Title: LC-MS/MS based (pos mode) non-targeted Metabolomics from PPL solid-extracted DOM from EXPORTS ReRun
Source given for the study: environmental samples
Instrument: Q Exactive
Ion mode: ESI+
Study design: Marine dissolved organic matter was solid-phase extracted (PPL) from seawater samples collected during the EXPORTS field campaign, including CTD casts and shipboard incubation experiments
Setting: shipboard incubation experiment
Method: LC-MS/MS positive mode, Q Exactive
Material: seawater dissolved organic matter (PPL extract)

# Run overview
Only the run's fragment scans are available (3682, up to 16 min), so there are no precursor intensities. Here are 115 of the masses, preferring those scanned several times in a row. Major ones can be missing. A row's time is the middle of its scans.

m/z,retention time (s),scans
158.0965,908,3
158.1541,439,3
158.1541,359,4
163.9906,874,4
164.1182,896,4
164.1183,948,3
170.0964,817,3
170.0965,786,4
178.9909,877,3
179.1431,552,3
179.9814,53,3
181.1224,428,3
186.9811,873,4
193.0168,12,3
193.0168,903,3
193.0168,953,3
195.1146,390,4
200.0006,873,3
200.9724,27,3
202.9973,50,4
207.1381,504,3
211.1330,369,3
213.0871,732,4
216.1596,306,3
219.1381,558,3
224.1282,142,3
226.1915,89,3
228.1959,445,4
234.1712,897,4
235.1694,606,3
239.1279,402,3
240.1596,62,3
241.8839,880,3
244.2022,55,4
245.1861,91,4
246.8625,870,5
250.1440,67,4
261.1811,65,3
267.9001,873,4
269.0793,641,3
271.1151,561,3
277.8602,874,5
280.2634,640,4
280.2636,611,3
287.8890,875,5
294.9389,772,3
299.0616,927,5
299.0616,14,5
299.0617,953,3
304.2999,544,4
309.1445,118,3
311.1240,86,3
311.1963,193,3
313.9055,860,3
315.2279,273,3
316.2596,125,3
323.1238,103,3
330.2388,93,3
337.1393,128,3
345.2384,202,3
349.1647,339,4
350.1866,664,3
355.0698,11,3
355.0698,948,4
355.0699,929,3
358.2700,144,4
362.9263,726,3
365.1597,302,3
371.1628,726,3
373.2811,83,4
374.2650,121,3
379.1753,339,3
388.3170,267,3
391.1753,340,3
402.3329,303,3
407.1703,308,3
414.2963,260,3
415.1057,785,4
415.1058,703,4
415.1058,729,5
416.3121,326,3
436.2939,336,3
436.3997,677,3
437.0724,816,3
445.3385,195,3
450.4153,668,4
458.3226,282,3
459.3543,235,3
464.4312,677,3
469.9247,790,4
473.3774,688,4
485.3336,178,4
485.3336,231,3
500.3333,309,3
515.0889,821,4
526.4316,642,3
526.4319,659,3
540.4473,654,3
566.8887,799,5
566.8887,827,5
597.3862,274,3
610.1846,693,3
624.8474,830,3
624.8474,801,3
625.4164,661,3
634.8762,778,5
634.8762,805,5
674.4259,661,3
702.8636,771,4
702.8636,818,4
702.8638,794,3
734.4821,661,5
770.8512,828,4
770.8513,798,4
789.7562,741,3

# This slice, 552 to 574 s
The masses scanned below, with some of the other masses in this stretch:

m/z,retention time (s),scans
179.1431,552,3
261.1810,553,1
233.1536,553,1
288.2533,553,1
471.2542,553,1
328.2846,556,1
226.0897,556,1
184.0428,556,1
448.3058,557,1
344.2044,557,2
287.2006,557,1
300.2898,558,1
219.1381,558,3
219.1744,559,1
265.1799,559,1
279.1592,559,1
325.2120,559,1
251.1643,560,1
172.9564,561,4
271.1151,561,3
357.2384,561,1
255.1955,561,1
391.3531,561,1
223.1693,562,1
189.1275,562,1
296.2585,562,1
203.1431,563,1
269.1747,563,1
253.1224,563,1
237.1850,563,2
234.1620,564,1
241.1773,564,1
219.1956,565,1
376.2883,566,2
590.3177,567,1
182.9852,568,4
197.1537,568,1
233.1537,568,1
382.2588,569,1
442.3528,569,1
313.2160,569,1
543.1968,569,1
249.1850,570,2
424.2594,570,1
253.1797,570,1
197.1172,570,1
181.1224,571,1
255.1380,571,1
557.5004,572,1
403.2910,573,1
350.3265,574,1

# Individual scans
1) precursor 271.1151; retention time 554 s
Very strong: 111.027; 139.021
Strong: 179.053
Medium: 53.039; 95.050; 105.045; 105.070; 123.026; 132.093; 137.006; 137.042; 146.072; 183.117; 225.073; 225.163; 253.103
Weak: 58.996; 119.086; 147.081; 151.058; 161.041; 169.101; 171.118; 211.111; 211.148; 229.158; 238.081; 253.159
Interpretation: Ion C17H19OS+, likely [M+H]+ of C17H18OS; structure open. Confidence 0.79.
Peak assignments:
53.039 = C4H5+
95.050 = C6H7O+
105.070 = C8H9+
111.027 = C6H7S+
119.086 = C9H11+
123.026 = C7H7S+
137.006 = C7H5OS+
137.042 = C8H9S+
139.021 = C7H7OS+
151.058 = C9H11S+
179.053 = C10H11OS+
183.117 = C14H15+
211.148 = C16H19+
225.073 = C15H13S+

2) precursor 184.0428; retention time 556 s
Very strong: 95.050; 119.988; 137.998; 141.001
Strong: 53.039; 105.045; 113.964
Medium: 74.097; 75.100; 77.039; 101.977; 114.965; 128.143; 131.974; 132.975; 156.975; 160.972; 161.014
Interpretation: Ion C8H10NO2S+, likely [M+H]+ of C8H9NO2S; structure open. Confidence 0.84. Likely class: Benzene and substituted derivatives.
Peak assignments:
53.039 = C4H5+
77.039 = C6H5+
95.050 = C6H7O+
113.964 = C3NO2S+
141.001 = C6H5O2S+
Structure candidates for C8H9NO2S [M+H]+, most likely first:
19% 1-(benzenesulfonyl)aziridine, O=S(=O)(c1ccccc1)N1CC1
8% N-ethenylbenzenesulfonamide, C=CNS(=O)(=O)c1ccccc1
73% other

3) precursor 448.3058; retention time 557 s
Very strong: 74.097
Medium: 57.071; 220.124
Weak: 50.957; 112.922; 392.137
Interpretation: Ion formula probably C26H42NO5+. Confidence 0.66.
Peak assignments:
57.071 = C4H9+
74.097 = C4H12N+

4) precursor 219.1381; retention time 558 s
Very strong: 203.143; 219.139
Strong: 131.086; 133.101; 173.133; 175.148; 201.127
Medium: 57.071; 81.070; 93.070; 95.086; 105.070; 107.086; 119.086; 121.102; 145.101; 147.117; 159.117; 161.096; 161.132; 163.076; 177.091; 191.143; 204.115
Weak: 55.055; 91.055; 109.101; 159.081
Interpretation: Ion formula C14H19O2+; adduct and structure open. Confidence 0.99.
Peak assignments:
55.055 = C4H7+
57.071 = C4H9+
81.070 = C6H9+
93.070 = C7H9+
95.086 = C7H11+
105.070 = C8H9+
107.086 = C8H11+
109.101 = C8H13+
119.086 = C9H11+
121.102 = C9H13+
131.086 = C10H11+
133.101 = C10H13+
145.101 = C11H13+
147.117 = C11H15+
159.081 = C11H11O+
159.117 = C12H15+
161.096 = C11H13O+
161.132 = C12H17+
163.076 = C10H11O2+
173.133 = C13H17+
175.148 = C13H19+
177.091 = C11H13O2+
191.143 = C13H19O+
201.127 = C14H17O+
219.139 = precursor

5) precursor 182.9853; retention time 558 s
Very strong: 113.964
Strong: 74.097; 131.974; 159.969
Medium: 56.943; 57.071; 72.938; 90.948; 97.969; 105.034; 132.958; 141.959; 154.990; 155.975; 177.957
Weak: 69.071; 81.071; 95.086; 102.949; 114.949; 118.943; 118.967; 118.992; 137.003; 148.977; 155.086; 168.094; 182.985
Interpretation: Likely inorganic or metal-containing ion. Confidence 0.80.

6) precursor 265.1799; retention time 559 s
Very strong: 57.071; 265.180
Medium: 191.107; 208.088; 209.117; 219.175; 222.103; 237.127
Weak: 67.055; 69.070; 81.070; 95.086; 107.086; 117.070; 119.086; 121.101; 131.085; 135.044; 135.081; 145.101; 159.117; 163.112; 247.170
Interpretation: Ion C16H25O3+, likely [M+H]+ of C16H24O3; structure open. Confidence 0.90.
Peak assignments:
57.071 = C4H9+
135.044 = C8H7O2+
191.107 = C12H15O2+
209.117 = C12H17O3+
219.175 = C15H23O+
265.180 = precursor
Structure candidates for C16H24O3 [M+H]+, most likely first:
13% 2-(3,5-ditert-butyl-4-hydroxyphenyl)acetic acid, CC(C)(C)c1cc(CC(=O)O)cc(C(C)(C)C)c1O
3% 1-(3,5-ditert-butyl-4-hydroxyphenyl)-2-hydroxyethanone, CC(C)(C)c1cc(C(=O)CO)cc(C(C)(C)C)c1O (in silico)
84% other

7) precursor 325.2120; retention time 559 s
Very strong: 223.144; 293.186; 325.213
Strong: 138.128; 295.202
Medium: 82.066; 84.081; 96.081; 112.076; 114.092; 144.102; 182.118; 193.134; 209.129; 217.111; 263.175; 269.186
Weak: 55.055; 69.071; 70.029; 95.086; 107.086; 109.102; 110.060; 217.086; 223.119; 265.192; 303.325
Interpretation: Ion formula probably C17H29N2O4+. Confidence 0.59.
Peak assignments:
55.055 = C4H7+
69.071 = C5H9+
70.029 = C3H4NO+
82.066 = C5H8N+
84.081 = C5H10N+
95.086 = C7H11+
96.081 = C6H10N+
107.086 = C8H11+
109.102 = C8H13+
110.060 = C6H8NO+
112.076 = C6H10NO+
114.092 = C6H12NO+
138.128 = C9H16N+
144.102 = C7H14NO2+
182.118 = C10H16NO2+
193.134 = C11H17N2O+
209.129 = C11H17N2O2+
223.144 = C12H19N2O2+
265.192 = C15H25N2O2+
293.186 = C16H25N2O3+
295.202 = C16H27N2O3+
325.213 = precursor

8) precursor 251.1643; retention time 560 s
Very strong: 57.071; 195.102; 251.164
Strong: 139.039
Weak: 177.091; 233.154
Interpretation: Tentatively 3,5-Di-Tert-Butyl-4-Hydroxybenzoic Acid, CC(C)(C)c1cc(C(=O)O)cc(C(C)(C)C)c1O (C15H22O3, [M+H]+). Confidence 0.67. Likely class: Benzene and substituted derivatives.
Peak assignments:
57.071 = C4H9+
139.039 = C7H7O3+
195.102 = C11H15O3+
251.164 = precursor
Structure candidates for C15H22O3 [M+H]+, most likely first:
67% 3,5-Di-Tert-Butyl-4-Hydroxybenzoic Acid, CC(C)(C)c1cc(C(=O)O)cc(C(C)(C)C)c1O
33% other

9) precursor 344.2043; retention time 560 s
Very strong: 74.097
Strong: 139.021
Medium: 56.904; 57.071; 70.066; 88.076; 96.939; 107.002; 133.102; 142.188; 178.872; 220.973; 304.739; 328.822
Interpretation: Ranked ion formulas (unconfirmed): C21H30NOS+ 0.74. The first would be C21H29NOS as [M+H]+. If C21H30NOS+: assigned ions: 139.021 C7H7OS+, 133.102 C10H13+, 88.076 C4H10NO+, 74.097 C4H12N+, 70.066 C4H8N+, 57.071 C4H9+.

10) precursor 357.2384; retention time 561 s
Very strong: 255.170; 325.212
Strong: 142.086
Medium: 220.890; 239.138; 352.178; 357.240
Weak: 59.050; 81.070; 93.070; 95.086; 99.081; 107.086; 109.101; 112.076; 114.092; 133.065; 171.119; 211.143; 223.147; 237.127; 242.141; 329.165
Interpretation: Ion C18H33N2O5+, likely [M+H]+ of C18H32N2O5; structure open. Confidence 0.72.
Peak assignments:
142.086 = C7H12NO2+
255.170 = C13H23N2O3+
357.240 = precursor

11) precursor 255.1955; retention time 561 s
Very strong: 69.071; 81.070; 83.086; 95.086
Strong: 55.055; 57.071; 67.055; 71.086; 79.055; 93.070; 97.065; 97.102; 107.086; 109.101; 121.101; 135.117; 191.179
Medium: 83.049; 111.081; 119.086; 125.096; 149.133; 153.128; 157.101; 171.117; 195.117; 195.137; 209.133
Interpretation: [M+H-H2O]+ of C15H28O4; a weak lead is 14-methoxy-14-oxotetradecanoic acid, COC(=O)CCCCCCCCCCCCC(=O)O or something close to it. Confidence 0.51.
Peak assignments:
55.055 = C4H7+
57.071 = C4H9+
67.055 = C5H7+
69.071 = C5H9+
71.086 = C5H11+
79.055 = C6H7+
81.070 = C6H9+
83.049 = C5H7O+
83.086 = C6H11+
93.070 = C7H9+
95.086 = C7H11+
97.065 = C6H9O+
97.102 = C7H13+
107.086 = C8H11+
109.101 = C8H13+
111.081 = C7H11O+
119.086 = C9H11+
121.101 = C9H13+
125.096 = C8H13O+
135.117 = C10H15+
149.133 = C11H17+
153.128 = C10H17O+
157.101 = C12H13+
171.117 = C13H15+
191.179 = C14H23+
Structure candidates for C15H28O4 [M+H-H2O]+, most likely first:
26% 14-methoxy-14-oxotetradecanoic acid, COC(=O)CCCCCCCCCCCCC(=O)O
74% other

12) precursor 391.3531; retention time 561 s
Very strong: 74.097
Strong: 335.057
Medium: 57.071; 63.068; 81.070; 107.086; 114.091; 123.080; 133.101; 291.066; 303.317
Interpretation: By mass alone: 133.101 C10H13+, 107.086 C8H11+, 81.070 C6H9+, 74.097 C4H12N+, 57.071 C4H9+.

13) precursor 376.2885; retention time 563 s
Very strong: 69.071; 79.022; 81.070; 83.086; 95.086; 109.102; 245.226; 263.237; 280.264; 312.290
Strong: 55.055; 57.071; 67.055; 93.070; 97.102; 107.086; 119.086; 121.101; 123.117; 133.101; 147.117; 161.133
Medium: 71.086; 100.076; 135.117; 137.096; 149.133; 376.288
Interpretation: By mass alone: 161.133 C12H17+, 149.133 C11H17+, 147.117 C11H15+, 137.096 C9H13O+, 135.117 C10H15+, 133.101 C10H13+, 123.117 C9H15+, 121.101 C9H13+, 119.086 C9H11+, 109.102 C8H13+, 107.086 C8H11+, 100.076 C5H10NO+, 97.102 C7H13+, 95.086 C7H11+, 93.070 C7H9+, 83.086 C6H11+, 81.070 C6H9+, 71.086 C5H11+, 69.071 C5H9+, 67.055 C5H7+.

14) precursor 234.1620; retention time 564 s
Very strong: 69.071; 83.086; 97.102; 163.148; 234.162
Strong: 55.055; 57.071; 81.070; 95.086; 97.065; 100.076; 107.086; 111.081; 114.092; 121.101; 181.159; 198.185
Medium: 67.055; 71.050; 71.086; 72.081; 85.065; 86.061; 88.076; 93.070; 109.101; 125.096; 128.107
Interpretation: Ion formula probably C12H25ClNO+. Confidence 0.54.
Peak assignments:
55.055 = C4H7+
57.071 = C4H9+
67.055 = C5H7+
69.071 = C5H9+
71.050 = C4H7O+
71.086 = C5H11+
72.081 = C4H10N+
81.070 = C6H9+
83.086 = C6H11+
85.065 = C5H9O+
86.061 = C4H8NO+
88.076 = C4H10NO+
93.070 = C7H9+
95.086 = C7H11+
97.065 = C6H9O+
97.102 = C7H13+
100.076 = C5H10NO+
107.086 = C8H11+
109.101 = C8H13+
111.081 = C7H11O+
114.092 = C6H12NO+
121.101 = C9H13+
125.096 = C8H13O+
128.107 = C7H14NO+
198.185 = C12H24NO+
234.162 = precursor
Structure candidates for C12H24ClNO [M+H]+, most likely first:
37% 12-chlorododecanamide, NC(=O)CCCCCCCCCCCCl
63% other

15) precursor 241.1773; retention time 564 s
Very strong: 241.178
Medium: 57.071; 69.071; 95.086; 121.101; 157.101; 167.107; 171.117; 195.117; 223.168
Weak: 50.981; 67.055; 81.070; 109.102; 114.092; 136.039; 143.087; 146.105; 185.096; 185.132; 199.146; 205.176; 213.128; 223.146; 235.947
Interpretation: Ion formula C12H26NaO3+; adduct and structure open. Another ion of the same compound would help confirm this.

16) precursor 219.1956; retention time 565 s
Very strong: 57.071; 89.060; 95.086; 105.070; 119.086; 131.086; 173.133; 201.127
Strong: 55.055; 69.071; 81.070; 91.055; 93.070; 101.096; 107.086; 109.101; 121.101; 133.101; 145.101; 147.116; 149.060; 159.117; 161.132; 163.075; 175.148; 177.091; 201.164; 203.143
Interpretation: Ion formula C12H27O3+; adduct and structure open.

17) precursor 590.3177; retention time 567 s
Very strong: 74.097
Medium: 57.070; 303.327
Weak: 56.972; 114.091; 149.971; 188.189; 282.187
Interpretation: By mass alone: 74.097 C4H12N+, 57.070 C4H9+.

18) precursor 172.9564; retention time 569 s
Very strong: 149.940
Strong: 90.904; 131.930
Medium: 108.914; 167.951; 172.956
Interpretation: Likely inorganic or metal-containing ion. Confidence 0.80.

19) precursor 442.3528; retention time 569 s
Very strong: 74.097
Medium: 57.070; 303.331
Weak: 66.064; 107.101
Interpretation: Ion formula probably C25H48NO5+. Confidence 0.83.
Peak assignments:
57.070 = C4H9+
74.097 = C4H12N+

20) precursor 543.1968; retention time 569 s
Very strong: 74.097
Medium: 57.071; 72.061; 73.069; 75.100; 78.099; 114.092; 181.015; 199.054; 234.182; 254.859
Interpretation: By mass alone: 114.092 C6H12NO+, 74.097 C4H12N+.

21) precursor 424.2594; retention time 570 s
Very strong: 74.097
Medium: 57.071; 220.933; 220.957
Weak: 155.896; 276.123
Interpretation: By mass alone: 74.097 C4H12N+. Ranked ion formulas (unconfirmed): C25H34N3O3+ 0.12.

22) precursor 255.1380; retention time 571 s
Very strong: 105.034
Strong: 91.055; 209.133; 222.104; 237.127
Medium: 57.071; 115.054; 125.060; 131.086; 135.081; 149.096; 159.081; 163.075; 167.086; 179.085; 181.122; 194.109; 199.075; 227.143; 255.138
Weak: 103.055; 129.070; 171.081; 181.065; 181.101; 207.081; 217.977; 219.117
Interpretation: Ion C17H19O2+, likely [M+H]+ of C17H18O2; structure open. Confidence 0.86.
Peak assignments:
57.071 = C4H9+
91.055 = C7H7+
105.034 = C7H5O+
115.054 = C9H7+
125.060 = C7H9O2+
131.086 = C10H11+
135.081 = C9H11O+
149.096 = C10H13O+
159.081 = C11H11O+
163.075 = C10H11O2+
167.086 = C13H11+
171.081 = C12H11O+
179.085 = C14H11+
181.101 = C14H13+
194.109 = C15H14+•
199.075 = C13H11O2+
207.081 = C15H11O+
209.133 = C16H17+
222.104 = C16H14O+•
227.143 = C16H19O+
237.127 = C17H17O+
255.138 = precursor

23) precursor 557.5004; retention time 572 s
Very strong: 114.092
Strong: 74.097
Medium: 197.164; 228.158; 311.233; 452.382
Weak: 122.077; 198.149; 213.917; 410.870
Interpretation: By mass alone: 114.092 C6H12NO+, 74.097 C4H12N+.

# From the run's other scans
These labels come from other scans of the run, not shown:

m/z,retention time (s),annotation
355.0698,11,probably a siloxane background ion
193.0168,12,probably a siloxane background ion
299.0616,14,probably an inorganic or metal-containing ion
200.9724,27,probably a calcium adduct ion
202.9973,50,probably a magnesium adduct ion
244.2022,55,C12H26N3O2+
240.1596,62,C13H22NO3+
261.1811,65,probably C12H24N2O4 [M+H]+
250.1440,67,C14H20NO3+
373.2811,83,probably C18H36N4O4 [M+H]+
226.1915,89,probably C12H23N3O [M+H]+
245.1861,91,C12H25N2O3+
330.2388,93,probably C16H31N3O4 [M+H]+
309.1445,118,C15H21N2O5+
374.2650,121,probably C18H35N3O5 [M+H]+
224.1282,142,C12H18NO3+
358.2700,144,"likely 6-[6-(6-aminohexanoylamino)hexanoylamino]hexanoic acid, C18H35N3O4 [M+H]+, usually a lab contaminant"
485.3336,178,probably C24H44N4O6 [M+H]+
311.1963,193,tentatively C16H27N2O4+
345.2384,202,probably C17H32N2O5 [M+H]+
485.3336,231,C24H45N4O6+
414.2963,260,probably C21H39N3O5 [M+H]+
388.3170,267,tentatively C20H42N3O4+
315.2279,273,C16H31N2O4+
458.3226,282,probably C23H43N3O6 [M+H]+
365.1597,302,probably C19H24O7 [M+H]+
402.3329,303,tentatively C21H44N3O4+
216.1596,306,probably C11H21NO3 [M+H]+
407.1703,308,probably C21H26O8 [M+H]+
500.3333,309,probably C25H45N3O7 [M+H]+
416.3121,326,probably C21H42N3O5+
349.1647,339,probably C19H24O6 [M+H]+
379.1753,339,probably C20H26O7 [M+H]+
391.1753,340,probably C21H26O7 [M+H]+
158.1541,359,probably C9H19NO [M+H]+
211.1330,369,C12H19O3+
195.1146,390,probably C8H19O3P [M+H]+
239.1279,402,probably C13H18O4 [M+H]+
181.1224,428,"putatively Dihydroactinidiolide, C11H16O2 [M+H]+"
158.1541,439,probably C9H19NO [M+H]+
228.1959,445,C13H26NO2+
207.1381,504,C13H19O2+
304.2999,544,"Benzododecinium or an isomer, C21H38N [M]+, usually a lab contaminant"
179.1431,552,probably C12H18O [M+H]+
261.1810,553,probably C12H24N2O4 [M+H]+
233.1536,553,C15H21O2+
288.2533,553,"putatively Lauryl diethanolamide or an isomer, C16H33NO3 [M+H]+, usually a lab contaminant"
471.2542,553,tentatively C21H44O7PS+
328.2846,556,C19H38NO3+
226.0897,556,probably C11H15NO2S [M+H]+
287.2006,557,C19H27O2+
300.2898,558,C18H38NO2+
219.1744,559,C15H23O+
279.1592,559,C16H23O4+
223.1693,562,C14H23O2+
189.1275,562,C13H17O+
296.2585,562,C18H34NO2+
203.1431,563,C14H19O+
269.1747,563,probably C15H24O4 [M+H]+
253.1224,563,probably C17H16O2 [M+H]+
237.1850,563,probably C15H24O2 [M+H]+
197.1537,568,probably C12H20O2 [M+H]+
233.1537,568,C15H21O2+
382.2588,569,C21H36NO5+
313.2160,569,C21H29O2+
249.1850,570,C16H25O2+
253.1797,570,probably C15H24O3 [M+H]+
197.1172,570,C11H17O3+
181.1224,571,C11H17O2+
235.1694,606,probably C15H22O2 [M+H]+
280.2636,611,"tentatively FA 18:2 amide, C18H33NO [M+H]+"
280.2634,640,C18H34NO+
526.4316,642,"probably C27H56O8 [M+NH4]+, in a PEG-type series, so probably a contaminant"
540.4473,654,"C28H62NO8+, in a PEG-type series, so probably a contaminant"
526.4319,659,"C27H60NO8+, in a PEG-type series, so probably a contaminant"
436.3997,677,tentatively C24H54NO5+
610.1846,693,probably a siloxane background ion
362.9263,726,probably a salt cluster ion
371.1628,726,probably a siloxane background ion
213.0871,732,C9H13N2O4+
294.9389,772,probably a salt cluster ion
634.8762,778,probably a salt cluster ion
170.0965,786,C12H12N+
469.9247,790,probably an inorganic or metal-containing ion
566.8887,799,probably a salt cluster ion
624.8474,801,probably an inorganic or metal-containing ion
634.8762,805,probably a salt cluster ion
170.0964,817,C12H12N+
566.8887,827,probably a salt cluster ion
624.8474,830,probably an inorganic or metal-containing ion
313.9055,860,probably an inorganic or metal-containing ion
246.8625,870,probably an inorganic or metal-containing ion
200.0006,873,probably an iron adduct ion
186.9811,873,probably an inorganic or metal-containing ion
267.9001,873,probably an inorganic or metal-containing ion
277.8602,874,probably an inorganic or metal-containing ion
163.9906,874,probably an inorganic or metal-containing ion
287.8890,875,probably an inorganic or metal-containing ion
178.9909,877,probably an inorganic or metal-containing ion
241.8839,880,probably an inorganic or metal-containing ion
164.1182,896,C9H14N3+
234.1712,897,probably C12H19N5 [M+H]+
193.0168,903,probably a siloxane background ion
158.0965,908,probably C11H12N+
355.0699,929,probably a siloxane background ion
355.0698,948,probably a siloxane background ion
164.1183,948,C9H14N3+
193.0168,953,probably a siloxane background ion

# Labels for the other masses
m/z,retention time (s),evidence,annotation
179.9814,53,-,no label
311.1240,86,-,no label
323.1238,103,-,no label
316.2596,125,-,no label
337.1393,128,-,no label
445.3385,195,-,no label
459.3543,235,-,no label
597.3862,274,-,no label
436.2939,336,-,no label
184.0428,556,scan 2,probably C8H9NO2S [M+H]+
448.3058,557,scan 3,tentatively C26H42NO5+
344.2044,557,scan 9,no label
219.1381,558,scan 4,C14H19O2+
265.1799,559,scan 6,probably C16H24O3 [M+H]+
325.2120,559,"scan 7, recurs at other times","tentatively C17H29N2O4+ (perhaps background, or a peak's tail)"
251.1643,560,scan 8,"tentatively 3,5-Di-Tert-Butyl-4-Hydroxybenzoic Acid, C15H22O3 [M+H]+, usually a lab contaminant"
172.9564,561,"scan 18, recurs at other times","probably an inorganic or metal-containing ion (perhaps background, or a peak's tail)"
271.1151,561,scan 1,probably C17H18OS [M+H]+
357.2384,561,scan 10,probably C18H32N2O5 [M+H]+
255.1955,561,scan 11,"tentatively 14-methoxy-14-oxotetradecanoic acid or an isomer, C15H28O4 [M+H-H2O]+"
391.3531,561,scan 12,no label
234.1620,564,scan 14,tentatively C12H25ClNO+
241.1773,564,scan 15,probably C12H26NaO3+
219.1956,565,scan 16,probably C12H27O3+
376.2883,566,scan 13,no label
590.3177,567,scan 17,no label
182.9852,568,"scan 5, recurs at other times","probably an inorganic or metal-containing ion (perhaps background, or a peak's tail)"
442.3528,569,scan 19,tentatively C25H48NO5+
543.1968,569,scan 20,no label
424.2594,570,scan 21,no label
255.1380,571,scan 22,probably C17H18O2 [M+H]+
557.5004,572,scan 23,no label
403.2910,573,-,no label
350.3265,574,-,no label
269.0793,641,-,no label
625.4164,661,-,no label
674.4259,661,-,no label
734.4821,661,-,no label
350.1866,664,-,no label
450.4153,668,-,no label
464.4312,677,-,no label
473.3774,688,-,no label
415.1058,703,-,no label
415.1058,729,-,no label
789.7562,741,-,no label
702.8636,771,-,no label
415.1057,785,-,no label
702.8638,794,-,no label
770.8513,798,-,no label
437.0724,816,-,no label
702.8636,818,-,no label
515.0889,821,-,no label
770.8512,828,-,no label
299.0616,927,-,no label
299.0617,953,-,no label